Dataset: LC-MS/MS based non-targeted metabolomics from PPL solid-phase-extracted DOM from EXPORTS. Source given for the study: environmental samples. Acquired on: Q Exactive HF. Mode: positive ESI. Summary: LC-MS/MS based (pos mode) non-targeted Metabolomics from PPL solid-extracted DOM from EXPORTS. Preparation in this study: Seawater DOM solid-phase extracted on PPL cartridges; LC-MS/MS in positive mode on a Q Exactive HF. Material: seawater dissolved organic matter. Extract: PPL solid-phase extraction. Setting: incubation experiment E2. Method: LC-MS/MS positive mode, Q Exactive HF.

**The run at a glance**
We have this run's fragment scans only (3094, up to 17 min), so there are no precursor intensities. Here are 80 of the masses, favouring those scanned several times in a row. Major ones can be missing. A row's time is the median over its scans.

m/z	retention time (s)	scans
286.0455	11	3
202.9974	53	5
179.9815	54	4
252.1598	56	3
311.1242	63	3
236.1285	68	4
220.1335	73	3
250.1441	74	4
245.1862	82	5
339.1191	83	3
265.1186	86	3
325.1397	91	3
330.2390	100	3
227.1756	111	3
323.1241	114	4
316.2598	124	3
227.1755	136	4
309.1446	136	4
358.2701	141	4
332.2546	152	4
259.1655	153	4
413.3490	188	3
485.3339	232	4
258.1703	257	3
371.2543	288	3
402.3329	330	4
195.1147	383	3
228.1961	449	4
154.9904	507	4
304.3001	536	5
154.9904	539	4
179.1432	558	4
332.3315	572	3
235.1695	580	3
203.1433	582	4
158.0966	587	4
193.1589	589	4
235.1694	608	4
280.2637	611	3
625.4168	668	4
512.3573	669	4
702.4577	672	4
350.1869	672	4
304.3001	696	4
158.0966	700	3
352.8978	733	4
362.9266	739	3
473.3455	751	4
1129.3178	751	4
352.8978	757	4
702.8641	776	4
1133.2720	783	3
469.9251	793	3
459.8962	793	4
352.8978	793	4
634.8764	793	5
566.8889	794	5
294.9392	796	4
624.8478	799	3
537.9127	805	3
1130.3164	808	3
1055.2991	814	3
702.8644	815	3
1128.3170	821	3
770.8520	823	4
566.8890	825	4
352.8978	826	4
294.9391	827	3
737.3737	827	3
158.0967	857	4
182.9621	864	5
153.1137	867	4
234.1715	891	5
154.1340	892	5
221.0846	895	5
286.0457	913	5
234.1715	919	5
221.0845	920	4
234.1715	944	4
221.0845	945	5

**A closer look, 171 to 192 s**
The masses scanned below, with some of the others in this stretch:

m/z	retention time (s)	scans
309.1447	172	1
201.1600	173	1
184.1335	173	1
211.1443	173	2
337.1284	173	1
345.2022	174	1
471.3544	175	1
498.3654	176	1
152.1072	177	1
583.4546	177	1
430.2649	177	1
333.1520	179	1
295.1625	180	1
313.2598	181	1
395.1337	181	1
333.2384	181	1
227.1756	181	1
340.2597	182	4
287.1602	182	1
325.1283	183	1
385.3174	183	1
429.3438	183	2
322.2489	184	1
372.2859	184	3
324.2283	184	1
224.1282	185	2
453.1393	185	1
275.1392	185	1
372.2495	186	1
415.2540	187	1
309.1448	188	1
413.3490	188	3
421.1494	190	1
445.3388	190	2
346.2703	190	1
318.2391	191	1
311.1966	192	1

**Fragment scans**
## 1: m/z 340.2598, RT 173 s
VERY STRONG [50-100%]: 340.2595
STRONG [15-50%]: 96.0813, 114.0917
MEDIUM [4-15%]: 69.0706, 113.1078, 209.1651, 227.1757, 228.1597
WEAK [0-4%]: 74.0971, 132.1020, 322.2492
The ion is C18H34N3O3+. Confidence 0.99.
Peak formulas, by exact mass: 69.0706 C5H9+; 74.0971 C4H12N+; 96.0813 C6H10N+; 113.1078 C6H13N2+; 114.0917 C6H12NO+; 132.1020 C6H14NO2+; 209.1651 C12H21N2O+; 227.1757 C12H23N2O2+; 228.1597 C12H22NO3+; 322.2492 C18H32N3O2+ (H2O lost); 340.2595 precursor

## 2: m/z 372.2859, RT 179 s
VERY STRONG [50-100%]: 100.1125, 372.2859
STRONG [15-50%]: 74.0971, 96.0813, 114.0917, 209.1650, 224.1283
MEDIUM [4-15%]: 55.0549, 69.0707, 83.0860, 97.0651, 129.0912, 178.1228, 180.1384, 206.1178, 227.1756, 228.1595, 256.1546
C19H38N3O4+; most likely C19H37N3O4 as [M+H]+. No structure assigned. Confidence 0.94.
Peak formulas, by exact mass: 55.0549 C4H7+; 69.0707 C5H9+; 74.0971 C4H12N+; 83.0860 C6H11+; 96.0813 C6H10N+; 97.0651 C6H9O+; 100.1125 C6H14N+; 114.0917 C6H12NO+; 129.0912 C7H13O2+; 178.1228 C11H16NO+; 180.1384 C11H18NO+; 209.1650 C12H21N2O+; 227.1756 C12H23N2O2+; 228.1595 C12H22NO3+; 256.1546 C13H22NO4+; 372.2859 precursor

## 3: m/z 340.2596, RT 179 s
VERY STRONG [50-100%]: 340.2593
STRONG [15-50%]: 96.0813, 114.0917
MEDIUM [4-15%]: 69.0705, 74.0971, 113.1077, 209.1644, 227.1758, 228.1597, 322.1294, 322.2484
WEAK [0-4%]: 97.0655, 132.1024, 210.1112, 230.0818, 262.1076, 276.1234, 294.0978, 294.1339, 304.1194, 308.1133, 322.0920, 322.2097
Best ion formula, uncertain: C18H34N3O3+. Confidence 0.79.
Candidates, with the chance of each: 6-[6-(6-aminohexanoylamino)hexanoylamino]hexanoic acid, NCCCCCC(=O)NCCCCCC(=O)NCCCCCC(=O)O as [M+H-H2O]+, p=0.18; O=C1CCCCCNC(=O)CCCCCNC(=O)CCCCCN1 as [M+H]+, p=0.16; not listed, p=0.66
Peak formulas, by exact mass: 69.0705 C5H9+; 74.0971 C4H12N+; 96.0813 C6H10N+; 97.0655 C6H9O+; 113.1077 C6H13N2+; 114.0917 C6H12NO+; 132.1024 C6H14NO2+; 227.1758 C12H23N2O2+; 228.1597 C12H22NO3+; 340.2593 precursor

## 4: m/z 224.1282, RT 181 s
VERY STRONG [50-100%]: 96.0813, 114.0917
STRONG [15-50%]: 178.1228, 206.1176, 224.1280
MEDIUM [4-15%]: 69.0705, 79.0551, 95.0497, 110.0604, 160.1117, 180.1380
The ion is C12H18NO3+. Confidence 1.00.
Peak formulas, by exact mass: 69.0705 C5H9+; 79.0551 C6H7+; 95.0497 C6H7O+; 96.0813 C6H10N+; 110.0604 C6H8NO+; 114.0917 C6H12NO+; 160.1117 C11H14N+ (CH2O2 + H2O lost); 178.1228 C11H16NO+ (CH2O2 lost); 180.1380 C11H18NO+ (CO2 lost); 206.1176 C12H16NO2+ (H2O lost); 224.1280 precursor

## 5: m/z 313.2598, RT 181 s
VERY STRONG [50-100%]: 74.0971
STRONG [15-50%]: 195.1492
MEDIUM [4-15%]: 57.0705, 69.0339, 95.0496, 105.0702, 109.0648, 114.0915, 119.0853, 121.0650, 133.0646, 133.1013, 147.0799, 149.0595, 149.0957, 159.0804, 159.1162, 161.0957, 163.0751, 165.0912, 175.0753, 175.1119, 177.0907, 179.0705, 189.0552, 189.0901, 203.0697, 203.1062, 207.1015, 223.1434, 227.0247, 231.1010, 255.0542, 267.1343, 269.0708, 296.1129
By mass alone: 133.1013 C10H13+, 114.0915 C6H12NO+, 109.0648 C7H9O+, 105.0702 C8H9+, 95.0496 C6H7O+, 74.0971 C4H12N+, 69.0339 C4H5O+, 57.0705 C4H9+. Tentative formulas, best first: C16H33N4O2+ 0.12. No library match.

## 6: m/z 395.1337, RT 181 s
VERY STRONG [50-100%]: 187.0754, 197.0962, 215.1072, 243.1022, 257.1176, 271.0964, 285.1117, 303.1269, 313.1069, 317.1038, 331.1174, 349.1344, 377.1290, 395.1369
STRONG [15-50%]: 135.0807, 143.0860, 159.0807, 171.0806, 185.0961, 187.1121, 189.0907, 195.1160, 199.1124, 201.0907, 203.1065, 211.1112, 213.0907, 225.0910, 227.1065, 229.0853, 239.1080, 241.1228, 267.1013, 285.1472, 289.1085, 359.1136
Best ion formula, uncertain: C19H23O9+. Another ion of the same compound would help confirm this. Confidence 0.73.
Peak formulas, by exact mass: 135.0807 C9H11O+; 143.0860 C11H11+; 159.0807 C11H11O+; 171.0806 C12H11O+; 185.0961 C13H13O+; 187.0754 C12H11O2+; 187.1121 C13H15O+; 189.0907 C12H13O2+; 197.0962 C14H13O+; 199.1124 C14H15O+; 203.1065 C13H15O2+; 215.1072 C14H15O2+; 225.0910 C15H13O2+; 227.1065 C15H15O2+; 239.1080 C16H15O2+; 241.1228 C16H17O2+; 243.1022 C15H15O3+; 257.1176 C16H17O3+; 289.1085 C16H17O5+; 317.1038 C17H17O6+ (C2H6O3 lost); 359.1136 C19H19O7+ (2 H2O lost); 395.1369 precursor

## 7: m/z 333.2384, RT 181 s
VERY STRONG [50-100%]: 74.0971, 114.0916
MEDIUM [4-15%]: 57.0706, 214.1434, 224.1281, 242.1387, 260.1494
C16H33N2O5+; most likely C16H29NO5 as [M+NH4]+. No structure assigned. Confidence 0.86. Class: Fatty Acyls.
Peak formulas, by exact mass: 57.0706 C4H9+; 74.0971 C4H12N+; 114.0916 C6H12NO+; 260.1494 C12H22NO5+ (C4H11N lost)

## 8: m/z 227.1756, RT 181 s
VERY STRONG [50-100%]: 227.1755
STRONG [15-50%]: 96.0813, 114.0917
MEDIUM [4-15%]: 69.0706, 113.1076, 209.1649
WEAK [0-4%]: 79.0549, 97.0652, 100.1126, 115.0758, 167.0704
The ion is C12H23N2O2+. Confidence 0.99.
Peak formulas, by exact mass: 69.0706 C5H9+; 79.0549 C6H7+; 96.0813 C6H10N+; 97.0652 C6H9O+; 100.1126 C6H14N+; 113.1076 C6H13N2+; 114.0917 C6H12NO+; 115.0758 C6H11O2+; 209.1649 C12H21N2O+ (H2O lost); 227.1755 precursor

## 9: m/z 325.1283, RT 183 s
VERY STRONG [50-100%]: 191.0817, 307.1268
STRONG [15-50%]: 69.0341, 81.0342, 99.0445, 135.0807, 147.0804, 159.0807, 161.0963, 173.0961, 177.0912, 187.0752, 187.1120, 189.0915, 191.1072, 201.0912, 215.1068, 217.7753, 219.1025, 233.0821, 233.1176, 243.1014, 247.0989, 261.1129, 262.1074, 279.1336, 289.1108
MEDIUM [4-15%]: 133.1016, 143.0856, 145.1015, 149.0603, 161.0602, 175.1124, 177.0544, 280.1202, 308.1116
Best ion formula, uncertain: C16H21O7+. Confidence 0.81.
Candidates for C16H20O7 [M+H]+, with the chance of each: 3-(carboxymethyl)-5-(3-methoxyphenyl)heptanedioic acid, COc1cccc(C(CC(=O)O)CC(CC(=O)O)CC(=O)O)c1, p=0.10; not listed, p=0.90
Peak formulas, by exact mass: 69.0341 C4H5O+; 81.0342 C5H5O+; 99.0445 C5H7O2+; 133.1016 C10H13+; 135.0807 C9H11O+; 143.0856 C11H11+; 145.1015 C11H13+; 147.0804 C10H11O+; 149.0603 C9H9O2+; 159.0807 C11H11O+; 161.0602 C10H9O2+; 161.0963 C11H13O+; 173.0961 C12H13O+; 175.1124 C12H15O+; 177.0544 C10H9O3+; 177.0912 C11H13O2+; 187.0752 C12H11O2+; 187.1120 C13H15O+; 189.0915 C12H13O2+; 191.1072 C12H15O2+; 201.0912 C13H13O2+; 215.1068 C14H15O2+; 219.1025 C13H15O3+; 233.0821 C13H13O4+ (C3H8O3 lost); 233.1176 C14H17O3+ (C2H4O4 lost); 261.1129 C15H17O4+ (CH2O2 + H2O lost)

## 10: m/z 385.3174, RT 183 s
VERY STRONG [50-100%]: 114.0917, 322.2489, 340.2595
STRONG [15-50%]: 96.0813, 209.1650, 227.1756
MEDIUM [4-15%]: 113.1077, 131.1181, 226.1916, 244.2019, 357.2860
Precursor loses C2H7N to 340.2595. By mass alone: 131.1181 C6H15N2O+, 114.0917 C6H12NO+, 113.1077 C6H13N2+, 96.0813 C6H10N+. Formula: undetermined. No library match.

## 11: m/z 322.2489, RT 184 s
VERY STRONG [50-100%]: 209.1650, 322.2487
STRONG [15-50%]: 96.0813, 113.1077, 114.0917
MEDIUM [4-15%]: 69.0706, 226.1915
Best ion formula, uncertain: C18H32N3O2+. Confidence 0.83.
Peak formulas, by exact mass: 69.0706 C5H9+; 96.0813 C6H10N+; 113.1077 C6H13N2+; 114.0917 C6H12NO+; 209.1650 C12H21N2O+; 226.1915 C12H24N3O+ (C6H8O lost); 322.2487 precursor

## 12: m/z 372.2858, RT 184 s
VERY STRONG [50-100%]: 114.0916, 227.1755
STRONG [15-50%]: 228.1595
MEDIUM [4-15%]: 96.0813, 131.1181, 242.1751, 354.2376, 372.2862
C19H38N3O4+; most likely C19H37N3O4 as [M+H]+. No structure assigned. Confidence 0.77.
Peak formulas, by exact mass: 96.0813 C6H10N+; 114.0916 C6H12NO+; 131.1181 C6H15N2O+; 227.1755 C12H23N2O2+; 228.1595 C12H22NO3+; 242.1751 C13H24NO3+; 372.2862 precursor

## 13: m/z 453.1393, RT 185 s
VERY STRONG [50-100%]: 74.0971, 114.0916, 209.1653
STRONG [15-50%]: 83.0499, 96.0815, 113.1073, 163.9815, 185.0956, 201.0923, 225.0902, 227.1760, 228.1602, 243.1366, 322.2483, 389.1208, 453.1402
By mass alone: 114.0916 C6H12NO+, 113.1073 C6H13N2+, 96.0815 C6H10N+, 83.0499 C5H7O+, 74.0971 C4H12N+. Formula: undetermined. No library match.

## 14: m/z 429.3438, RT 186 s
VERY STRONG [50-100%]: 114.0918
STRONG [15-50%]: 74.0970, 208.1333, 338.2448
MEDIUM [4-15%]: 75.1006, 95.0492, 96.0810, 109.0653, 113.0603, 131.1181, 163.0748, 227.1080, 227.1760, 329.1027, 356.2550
By mass alone: 131.1181 C6H15N2O+, 114.0918 C6H12NO+, 113.0603 C6H9O2+, 96.0810 C6H10N+, 95.0492 C6H7O+, 74.0970 C4H12N+. Tentative formulas, best first: C22H45N4O4+ 0.13. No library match.

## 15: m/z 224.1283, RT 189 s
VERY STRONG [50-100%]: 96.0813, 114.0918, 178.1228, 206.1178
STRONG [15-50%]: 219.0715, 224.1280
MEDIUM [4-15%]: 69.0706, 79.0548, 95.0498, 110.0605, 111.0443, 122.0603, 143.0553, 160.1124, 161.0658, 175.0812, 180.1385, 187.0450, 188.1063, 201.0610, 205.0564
The ion is C12H18NO3+. Confidence 1.00.
Peak formulas, by exact mass: 69.0706 C5H9+; 79.0548 C6H7+; 95.0498 C6H7O+; 96.0813 C6H10N+; 110.0605 C6H8NO+; 111.0443 C6H7O2+; 114.0918 C6H12NO+; 122.0603 C7H8NO+; 160.1124 C11H14N+ (CH2O2 + H2O lost); 178.1228 C11H16NO+ (CH2O2 lost); 180.1385 C11H18NO+ (CO2 lost); 206.1178 C12H16NO2+ (H2O lost); 224.1280 precursor

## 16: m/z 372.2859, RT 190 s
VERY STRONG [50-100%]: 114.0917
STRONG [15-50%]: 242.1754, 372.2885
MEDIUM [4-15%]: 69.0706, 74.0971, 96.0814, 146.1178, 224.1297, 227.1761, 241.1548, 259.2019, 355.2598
C19H38N3O4+; most likely C19H37N3O4 as [M+H]+. No structure assigned. Confidence 0.96. Class: Fatty Acyls.
Candidates for C19H37N3O4 [M+H]+, with the chance of each: COC(=O)CCCCCNC(=O)CCCCCNC(=O)CCCCCN (in silico), p=0.17; not listed, p=0.83
Peak formulas, by exact mass: 69.0706 C5H9+; 74.0971 C4H12N+; 96.0814 C6H10N+; 114.0917 C6H12NO+; 146.1178 C7H16NO2+; 227.1761 C12H23N2O2+; 241.1548 C12H21N2O3+; 242.1754 C13H24NO3+; 259.2019 C13H27N2O3+; 355.2598 C19H35N2O4+ (NH3 lost); 372.2885 precursor

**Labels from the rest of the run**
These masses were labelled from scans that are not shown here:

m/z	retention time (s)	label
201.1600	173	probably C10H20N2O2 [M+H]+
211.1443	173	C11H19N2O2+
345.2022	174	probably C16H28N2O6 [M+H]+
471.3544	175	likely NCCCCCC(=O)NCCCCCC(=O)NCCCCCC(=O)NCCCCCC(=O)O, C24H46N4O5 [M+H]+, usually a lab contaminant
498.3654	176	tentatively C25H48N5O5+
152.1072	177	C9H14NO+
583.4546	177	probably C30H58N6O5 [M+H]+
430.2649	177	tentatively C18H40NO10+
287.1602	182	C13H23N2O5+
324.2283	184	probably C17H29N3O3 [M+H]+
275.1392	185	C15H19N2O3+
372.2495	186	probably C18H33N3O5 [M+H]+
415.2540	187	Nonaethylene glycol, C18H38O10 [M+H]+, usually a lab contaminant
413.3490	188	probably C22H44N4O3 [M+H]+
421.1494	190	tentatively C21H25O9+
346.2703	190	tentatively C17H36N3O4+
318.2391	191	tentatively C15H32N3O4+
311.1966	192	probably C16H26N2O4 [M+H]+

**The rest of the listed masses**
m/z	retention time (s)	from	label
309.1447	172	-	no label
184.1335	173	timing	probably [M+H-NH3]+ of the molecule that gives 201.1600 (C10H20N2O2)
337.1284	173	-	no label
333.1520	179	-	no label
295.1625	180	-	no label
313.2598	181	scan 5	no label
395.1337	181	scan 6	tentatively C19H23O9+
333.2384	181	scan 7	probably C16H29NO5 [M+NH4]+
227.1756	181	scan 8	C12H23N2O2+
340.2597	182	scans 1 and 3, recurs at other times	C18H34N3O3+ (perhaps background, or a peak's tail)
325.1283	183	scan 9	tentatively C16H21O7+
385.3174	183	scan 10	no label
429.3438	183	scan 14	no label
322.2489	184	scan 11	tentatively C18H32N3O2+
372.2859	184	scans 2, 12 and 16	probably C19H37N3O4 [M+H]+
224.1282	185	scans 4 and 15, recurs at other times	C12H18NO3+ (perhaps background, or a peak's tail)
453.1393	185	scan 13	no label
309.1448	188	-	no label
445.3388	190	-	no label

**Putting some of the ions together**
- At 173 s, 2 masses probably come from one molecule, C10H20N2O2: 201.1600 [M+H]+ and 184.1335 [M+H-NH3]+.